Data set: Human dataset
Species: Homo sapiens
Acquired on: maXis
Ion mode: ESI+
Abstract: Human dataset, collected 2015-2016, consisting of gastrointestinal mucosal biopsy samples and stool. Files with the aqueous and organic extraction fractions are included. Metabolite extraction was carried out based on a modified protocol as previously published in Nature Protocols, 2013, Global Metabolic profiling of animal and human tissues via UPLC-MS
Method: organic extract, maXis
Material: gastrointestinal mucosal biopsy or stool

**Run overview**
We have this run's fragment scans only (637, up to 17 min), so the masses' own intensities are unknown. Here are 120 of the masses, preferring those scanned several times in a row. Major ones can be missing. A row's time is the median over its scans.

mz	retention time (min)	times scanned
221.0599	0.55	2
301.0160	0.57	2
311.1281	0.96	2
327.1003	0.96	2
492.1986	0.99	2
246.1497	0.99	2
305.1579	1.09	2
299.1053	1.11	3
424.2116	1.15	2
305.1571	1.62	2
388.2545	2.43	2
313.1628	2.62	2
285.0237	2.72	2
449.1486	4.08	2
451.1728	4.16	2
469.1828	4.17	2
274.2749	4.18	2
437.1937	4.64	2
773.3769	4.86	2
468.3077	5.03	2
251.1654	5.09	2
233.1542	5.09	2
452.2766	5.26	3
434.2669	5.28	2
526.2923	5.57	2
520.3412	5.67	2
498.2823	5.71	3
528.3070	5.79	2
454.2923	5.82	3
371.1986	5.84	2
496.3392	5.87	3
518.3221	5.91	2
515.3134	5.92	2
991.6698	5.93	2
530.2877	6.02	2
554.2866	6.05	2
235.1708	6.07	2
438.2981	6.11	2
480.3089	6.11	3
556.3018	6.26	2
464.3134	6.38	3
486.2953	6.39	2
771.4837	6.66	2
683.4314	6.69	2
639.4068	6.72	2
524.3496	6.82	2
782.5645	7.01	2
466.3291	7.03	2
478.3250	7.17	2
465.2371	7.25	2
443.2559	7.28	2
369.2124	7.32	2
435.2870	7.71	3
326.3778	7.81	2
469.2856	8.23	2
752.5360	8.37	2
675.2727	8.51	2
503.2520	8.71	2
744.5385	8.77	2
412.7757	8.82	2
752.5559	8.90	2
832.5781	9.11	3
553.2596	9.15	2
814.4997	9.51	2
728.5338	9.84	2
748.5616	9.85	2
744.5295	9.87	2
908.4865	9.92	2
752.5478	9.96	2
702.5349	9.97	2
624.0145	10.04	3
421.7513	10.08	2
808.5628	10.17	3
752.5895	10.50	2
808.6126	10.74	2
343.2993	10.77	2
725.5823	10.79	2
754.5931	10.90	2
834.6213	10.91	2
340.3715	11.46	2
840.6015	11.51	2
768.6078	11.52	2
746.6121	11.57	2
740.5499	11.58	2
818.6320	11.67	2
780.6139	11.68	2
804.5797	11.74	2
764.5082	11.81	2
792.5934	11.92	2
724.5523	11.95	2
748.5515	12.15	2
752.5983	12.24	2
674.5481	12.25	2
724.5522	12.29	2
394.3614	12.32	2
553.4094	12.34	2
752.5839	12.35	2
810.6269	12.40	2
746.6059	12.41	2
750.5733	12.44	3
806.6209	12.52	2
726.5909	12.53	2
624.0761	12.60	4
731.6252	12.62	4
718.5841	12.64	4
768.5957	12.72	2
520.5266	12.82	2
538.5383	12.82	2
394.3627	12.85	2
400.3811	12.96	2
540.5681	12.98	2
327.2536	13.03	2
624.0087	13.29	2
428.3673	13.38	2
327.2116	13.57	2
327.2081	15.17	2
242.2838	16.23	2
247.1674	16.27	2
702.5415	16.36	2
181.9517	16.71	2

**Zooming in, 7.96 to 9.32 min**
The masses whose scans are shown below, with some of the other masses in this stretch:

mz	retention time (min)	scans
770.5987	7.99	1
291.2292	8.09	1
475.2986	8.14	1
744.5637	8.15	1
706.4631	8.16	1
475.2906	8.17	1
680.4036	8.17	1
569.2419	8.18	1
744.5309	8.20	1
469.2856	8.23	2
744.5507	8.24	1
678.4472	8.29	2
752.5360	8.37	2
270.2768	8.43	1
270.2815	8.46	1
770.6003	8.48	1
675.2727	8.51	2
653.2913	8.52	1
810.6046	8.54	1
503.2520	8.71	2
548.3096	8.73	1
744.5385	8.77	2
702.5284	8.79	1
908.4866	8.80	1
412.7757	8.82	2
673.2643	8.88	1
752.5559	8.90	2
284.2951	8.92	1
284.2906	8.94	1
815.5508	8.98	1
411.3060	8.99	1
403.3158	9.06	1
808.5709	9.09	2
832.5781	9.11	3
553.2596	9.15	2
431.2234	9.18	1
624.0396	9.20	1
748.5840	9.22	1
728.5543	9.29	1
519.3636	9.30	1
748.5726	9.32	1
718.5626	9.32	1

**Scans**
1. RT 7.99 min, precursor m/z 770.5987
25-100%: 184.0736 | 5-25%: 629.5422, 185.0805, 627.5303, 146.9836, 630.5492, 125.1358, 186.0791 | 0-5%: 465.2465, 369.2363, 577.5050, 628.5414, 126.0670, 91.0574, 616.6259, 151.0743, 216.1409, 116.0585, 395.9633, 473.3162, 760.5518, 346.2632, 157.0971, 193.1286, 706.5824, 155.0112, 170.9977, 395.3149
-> Likely the lipid PC O-36:3 (C44H84NO7P, [M+H]+). (p = 0.74).
Peak assignments: m/z 146.9836 C4H4O4P+ | m/z 185.0805 C9H13O4+ | m/z 627.5303 C41H71O4+

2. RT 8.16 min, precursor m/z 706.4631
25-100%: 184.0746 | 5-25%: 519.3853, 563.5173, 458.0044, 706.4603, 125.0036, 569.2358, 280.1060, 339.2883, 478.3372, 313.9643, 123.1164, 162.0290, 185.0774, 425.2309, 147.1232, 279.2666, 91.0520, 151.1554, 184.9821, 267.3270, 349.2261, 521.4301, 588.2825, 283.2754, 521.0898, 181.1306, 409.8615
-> Ion C36H69NO10P+, likely [M+H]+ of C36H68NO10P; structure open. (p = 0.74). Class: Glycerophospholipids.
Peak assignments: m/z 123.1164 C9H15+ | m/z 279.2666 C19H35O+ | m/z 339.2883 C21H39O3+ | m/z 425.2309 C19H38O8P+ | m/z 521.4301 C29H62O5P+ | m/z 706.4603 C36H69NO10P+ (precursor)

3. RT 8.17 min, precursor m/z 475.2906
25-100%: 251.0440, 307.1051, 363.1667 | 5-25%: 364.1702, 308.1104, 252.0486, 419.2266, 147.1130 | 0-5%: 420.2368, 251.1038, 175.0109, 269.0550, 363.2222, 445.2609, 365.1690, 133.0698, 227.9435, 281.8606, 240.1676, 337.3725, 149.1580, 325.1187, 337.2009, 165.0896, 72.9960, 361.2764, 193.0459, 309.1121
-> Ion formula probably C28H40N2NaO3+. This scan alone may not settle the call. (p = 0.77).
Peak assignments: m/z 307.1051 C16H16N2NaO3+ | m/z 363.1667 C20H24N2NaO3+ | m/z 419.2266 C24H32N2NaO3+ (C4H8 lost)

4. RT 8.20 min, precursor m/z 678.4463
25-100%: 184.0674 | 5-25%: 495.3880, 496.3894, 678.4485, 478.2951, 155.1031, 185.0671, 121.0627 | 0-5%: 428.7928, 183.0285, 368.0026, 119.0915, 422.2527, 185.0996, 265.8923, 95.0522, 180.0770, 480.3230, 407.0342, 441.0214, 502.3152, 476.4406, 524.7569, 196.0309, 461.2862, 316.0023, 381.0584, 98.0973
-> Ion formula probably C38H65NO7P+. Much of the strong signal is not assigned to this ion.

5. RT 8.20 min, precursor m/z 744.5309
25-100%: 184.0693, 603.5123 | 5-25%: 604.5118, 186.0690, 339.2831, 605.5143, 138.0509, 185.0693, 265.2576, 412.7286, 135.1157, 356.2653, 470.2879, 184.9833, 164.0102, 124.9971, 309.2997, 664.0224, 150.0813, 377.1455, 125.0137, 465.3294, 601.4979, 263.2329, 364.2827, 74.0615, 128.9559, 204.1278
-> Losses from the precursor: C2H8NO4P to 603.5123. Formula: undetermined. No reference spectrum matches.

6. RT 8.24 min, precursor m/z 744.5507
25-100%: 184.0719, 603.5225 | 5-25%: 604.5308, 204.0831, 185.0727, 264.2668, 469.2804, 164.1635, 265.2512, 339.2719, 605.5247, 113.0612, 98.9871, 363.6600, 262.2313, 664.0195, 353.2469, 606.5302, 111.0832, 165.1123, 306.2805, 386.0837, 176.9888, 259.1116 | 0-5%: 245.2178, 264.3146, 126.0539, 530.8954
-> Ion formula probably C41H79NO8P+. (p = 0.74). Class: Glycerophospholipids.
Peak assignments: m/z 126.0539 C6H8NO2+ | m/z 165.1123 C7H17O4+ | m/z 184.0719 C5H15NO4P+ | m/z 259.1116 C19H15O+ | m/z 264.2668 C18H34N+ | m/z 265.2512 C18H33O+ | m/z 306.2805 C20H36NO+ | m/z 604.5308 C38H70NO4+

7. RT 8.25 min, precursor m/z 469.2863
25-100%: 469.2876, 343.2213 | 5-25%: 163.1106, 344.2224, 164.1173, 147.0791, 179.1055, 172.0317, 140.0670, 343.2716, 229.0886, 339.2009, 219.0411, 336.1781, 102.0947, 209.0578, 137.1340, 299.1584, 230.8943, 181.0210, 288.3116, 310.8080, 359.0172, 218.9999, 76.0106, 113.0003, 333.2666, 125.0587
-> Formula: undetermined. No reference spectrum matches.

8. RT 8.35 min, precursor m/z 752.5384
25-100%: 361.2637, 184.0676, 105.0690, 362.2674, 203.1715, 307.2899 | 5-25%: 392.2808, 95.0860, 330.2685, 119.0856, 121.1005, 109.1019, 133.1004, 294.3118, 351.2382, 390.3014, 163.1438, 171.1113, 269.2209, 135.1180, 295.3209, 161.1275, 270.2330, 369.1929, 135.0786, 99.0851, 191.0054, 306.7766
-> Small ions: 119.0856 C9H11+, 109.1019 C8H13+, 95.0860 C7H11+. Formula: undetermined. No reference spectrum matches.

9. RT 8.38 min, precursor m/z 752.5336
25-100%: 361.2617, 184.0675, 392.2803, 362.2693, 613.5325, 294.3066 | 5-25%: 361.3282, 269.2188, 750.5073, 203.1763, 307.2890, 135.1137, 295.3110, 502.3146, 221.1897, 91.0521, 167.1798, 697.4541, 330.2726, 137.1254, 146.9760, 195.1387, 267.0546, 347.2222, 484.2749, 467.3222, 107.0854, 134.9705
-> Small ions: 167.1798 C12H23+, 107.0854 C8H11+. Formula: undetermined. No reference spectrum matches.

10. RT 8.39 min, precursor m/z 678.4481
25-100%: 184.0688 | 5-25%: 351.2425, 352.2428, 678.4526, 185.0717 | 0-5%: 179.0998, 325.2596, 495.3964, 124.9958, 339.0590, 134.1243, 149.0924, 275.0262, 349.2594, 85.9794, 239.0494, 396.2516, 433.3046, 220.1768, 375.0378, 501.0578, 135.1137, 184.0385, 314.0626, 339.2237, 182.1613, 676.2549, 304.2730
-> Ion formula probably C38H65NO7P+. Much of the strong signal is not assigned to this ion.

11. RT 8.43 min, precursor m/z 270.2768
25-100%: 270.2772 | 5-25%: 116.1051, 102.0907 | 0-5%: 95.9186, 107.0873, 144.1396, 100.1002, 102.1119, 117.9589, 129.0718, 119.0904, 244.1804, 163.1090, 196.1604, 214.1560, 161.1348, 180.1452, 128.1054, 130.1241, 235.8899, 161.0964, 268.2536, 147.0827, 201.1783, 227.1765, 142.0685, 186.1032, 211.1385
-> Ion formula probably C17H36NO+. This scan alone may not settle the call.

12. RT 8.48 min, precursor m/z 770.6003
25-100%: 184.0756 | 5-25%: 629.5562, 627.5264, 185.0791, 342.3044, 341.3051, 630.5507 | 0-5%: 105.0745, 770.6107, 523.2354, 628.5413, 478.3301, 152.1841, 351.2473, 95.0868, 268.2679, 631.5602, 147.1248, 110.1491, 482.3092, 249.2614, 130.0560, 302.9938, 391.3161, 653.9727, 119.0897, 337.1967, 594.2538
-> Ion C44H85NO7P+, likely [M+H]+ of C44H84NO7P; structure open. (p = 0.74).
Peak assignments: m/z 184.0756 C12H10NO+ | m/z 341.3051 C21H41O3+ | m/z 628.5413 C37H75NO4P+ | m/z 770.6107 C44H85NO7P+ (precursor)

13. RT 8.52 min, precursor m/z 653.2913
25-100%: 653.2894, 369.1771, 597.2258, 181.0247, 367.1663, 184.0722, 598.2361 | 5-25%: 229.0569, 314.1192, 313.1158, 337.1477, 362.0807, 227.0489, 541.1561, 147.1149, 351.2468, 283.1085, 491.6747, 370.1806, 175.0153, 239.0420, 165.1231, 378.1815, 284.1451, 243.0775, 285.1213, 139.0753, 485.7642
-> Losses from the precursor: C4H8 to 597.2258. Formula: undetermined. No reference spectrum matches.

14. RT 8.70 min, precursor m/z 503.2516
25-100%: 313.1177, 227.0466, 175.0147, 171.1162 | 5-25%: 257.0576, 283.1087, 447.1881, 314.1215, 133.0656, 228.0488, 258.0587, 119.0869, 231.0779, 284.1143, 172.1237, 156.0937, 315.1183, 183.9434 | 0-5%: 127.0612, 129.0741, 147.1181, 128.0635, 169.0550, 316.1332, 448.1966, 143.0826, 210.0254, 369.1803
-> Ion formula probably C28H40O6P+. (p = 0.52).
Peak assignments: m/z 133.0656 C9H9O+ | m/z 171.1162 C13H15+ | m/z 175.0147 C6H8O4P+ | m/z 283.1087 C14H20O4P+ | m/z 313.1177 C15H22O5P+ | m/z 369.1803 C19H30O5P+ | m/z 447.1881 C24H32O6P+ (C4H8 lost)

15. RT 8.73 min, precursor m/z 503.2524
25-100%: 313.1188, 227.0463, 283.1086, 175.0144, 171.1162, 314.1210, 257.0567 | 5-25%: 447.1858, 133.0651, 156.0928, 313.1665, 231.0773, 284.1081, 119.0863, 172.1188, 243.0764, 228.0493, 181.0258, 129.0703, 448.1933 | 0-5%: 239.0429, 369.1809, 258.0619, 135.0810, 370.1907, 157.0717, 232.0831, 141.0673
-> Ion formula probably C28H40O6P+. (p = 0.52).
Peak assignments: m/z 119.0863 C9H11+ | m/z 129.0703 C10H9+ | m/z 133.0651 C9H9O+ | m/z 135.0810 C9H11O+ | m/z 171.1162 C13H15+ | m/z 175.0144 C6H8O4P+ | m/z 181.0258 C5H10O5P+ | m/z 227.0463 C10H12O4P+ | m/z 231.0773 C10H16O4P+ | m/z 243.0764 C11H16O4P+ | m/z 257.0567 C11H14O5P+ | m/z 283.1086 C14H20O4P+ | m/z 313.1188 C15H22O5P+

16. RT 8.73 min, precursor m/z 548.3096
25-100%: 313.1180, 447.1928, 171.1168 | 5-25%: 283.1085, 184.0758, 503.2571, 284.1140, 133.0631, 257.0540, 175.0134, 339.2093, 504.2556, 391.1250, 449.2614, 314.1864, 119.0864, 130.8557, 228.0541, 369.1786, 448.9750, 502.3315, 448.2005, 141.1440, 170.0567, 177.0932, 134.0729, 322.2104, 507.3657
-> Small ions: 171.1168 C13H15+, 119.0864 C9H11+. Formula: undetermined. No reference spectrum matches.

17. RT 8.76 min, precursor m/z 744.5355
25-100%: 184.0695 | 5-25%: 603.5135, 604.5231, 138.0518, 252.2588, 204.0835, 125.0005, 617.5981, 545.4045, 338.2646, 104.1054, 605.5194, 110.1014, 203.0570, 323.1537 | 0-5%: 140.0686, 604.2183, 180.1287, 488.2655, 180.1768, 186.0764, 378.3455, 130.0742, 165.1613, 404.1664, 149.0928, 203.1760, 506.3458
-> Losses from the precursor: C2H8NO4P to 603.5135. Small ions: 104.1054 C5H14NO+. Tentative formulas, best first: C42H75NNaO8+ 0.08. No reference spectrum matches.

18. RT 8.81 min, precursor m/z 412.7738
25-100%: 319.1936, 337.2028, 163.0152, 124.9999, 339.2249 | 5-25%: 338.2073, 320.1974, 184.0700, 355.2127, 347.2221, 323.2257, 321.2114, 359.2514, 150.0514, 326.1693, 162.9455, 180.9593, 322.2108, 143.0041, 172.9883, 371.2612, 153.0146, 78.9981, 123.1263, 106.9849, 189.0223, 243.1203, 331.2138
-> Formula: undetermined. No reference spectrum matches.

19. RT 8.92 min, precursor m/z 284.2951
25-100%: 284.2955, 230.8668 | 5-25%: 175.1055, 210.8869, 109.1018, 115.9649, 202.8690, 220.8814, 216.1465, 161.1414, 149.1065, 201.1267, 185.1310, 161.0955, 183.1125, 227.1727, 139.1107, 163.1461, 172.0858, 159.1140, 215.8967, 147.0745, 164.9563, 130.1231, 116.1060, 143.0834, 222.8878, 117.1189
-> Ion formula probably C18H38NO+. This scan alone may not settle the call. Much of the strong signal is not assigned to this ion.

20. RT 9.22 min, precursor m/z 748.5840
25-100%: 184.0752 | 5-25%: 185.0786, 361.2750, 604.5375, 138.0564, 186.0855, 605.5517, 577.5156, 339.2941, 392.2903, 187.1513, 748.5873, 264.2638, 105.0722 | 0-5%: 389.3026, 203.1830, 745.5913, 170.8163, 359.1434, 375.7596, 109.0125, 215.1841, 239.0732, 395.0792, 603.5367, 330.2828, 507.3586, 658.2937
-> Ion C41H83NO8P+, likely [M+H]+ of C41H82NO8P; structure open. (p = 0.87). Class: Glycerophospholipids.
Peak assignments: m/z 109.0125 C2H5O5+ | m/z 184.0752 C12H10NO+ | m/z 389.3026 C25H41O3+ | m/z 392.2903 C20H43NO4P+ | m/z 577.5156 C37H69O4+ | m/z 603.5367 C39H71O4+ | m/z 604.5375 C35H75NO4P+ | m/z 605.5517 C39H73O4+ | m/z 748.5873 C41H83NO8P+ (precursor)

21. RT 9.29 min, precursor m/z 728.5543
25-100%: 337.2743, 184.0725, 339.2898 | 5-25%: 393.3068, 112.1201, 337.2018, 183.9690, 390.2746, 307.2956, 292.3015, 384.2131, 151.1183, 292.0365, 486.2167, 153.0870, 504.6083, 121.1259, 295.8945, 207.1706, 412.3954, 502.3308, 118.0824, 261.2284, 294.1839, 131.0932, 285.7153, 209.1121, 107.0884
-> Ion formula probably C41H79NO7P+. (p = 0.74). Class: Glycerophospholipids.
Peak assignments: m/z 184.0725 C5H15NO4P+ | m/z 292.3015 C20H38N+ | m/z 337.2743 C21H37O3+ | m/z 339.2898 C21H39O3+ | m/z 390.2746 C20H41NO4P+ | m/z 412.3954 C29H50N+ | m/z 502.3308 C26H49NO6P+

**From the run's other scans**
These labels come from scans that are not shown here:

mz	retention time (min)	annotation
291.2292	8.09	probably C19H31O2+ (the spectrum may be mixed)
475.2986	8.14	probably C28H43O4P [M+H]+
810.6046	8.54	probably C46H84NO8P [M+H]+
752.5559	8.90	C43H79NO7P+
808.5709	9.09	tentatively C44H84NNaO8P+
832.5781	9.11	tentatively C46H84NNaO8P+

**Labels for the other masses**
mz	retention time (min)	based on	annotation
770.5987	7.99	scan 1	likely PC O-36:3, C44H84NO7P [M+H]+
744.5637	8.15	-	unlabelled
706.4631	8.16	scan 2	probably C36H68NO10P [M+H]+
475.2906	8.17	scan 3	tentatively C28H40N2NaO3+
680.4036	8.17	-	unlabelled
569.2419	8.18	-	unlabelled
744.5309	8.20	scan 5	unlabelled
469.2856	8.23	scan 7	unlabelled
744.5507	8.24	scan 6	tentatively C41H79NO8P+
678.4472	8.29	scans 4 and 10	tentatively C38H65NO7P+ (the spectrum may be mixed)
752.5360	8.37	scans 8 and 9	unlabelled
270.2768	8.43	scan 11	tentatively C17H36NO+
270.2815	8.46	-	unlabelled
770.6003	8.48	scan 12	probably C44H84NO7P [M+H]+
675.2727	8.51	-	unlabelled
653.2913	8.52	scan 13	unlabelled
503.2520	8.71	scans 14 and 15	tentatively C28H40O6P+
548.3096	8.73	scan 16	unlabelled
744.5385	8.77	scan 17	unlabelled
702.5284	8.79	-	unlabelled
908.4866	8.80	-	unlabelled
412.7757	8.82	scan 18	unlabelled
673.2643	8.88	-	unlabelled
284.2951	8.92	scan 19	tentatively C18H38NO+ (the spectrum may be mixed)
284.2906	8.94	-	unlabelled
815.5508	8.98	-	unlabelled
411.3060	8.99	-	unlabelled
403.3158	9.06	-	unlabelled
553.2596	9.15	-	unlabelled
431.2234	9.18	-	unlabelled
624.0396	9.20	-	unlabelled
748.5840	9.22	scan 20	probably C41H82NO8P [M+H]+
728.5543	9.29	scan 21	tentatively C41H79NO7P+
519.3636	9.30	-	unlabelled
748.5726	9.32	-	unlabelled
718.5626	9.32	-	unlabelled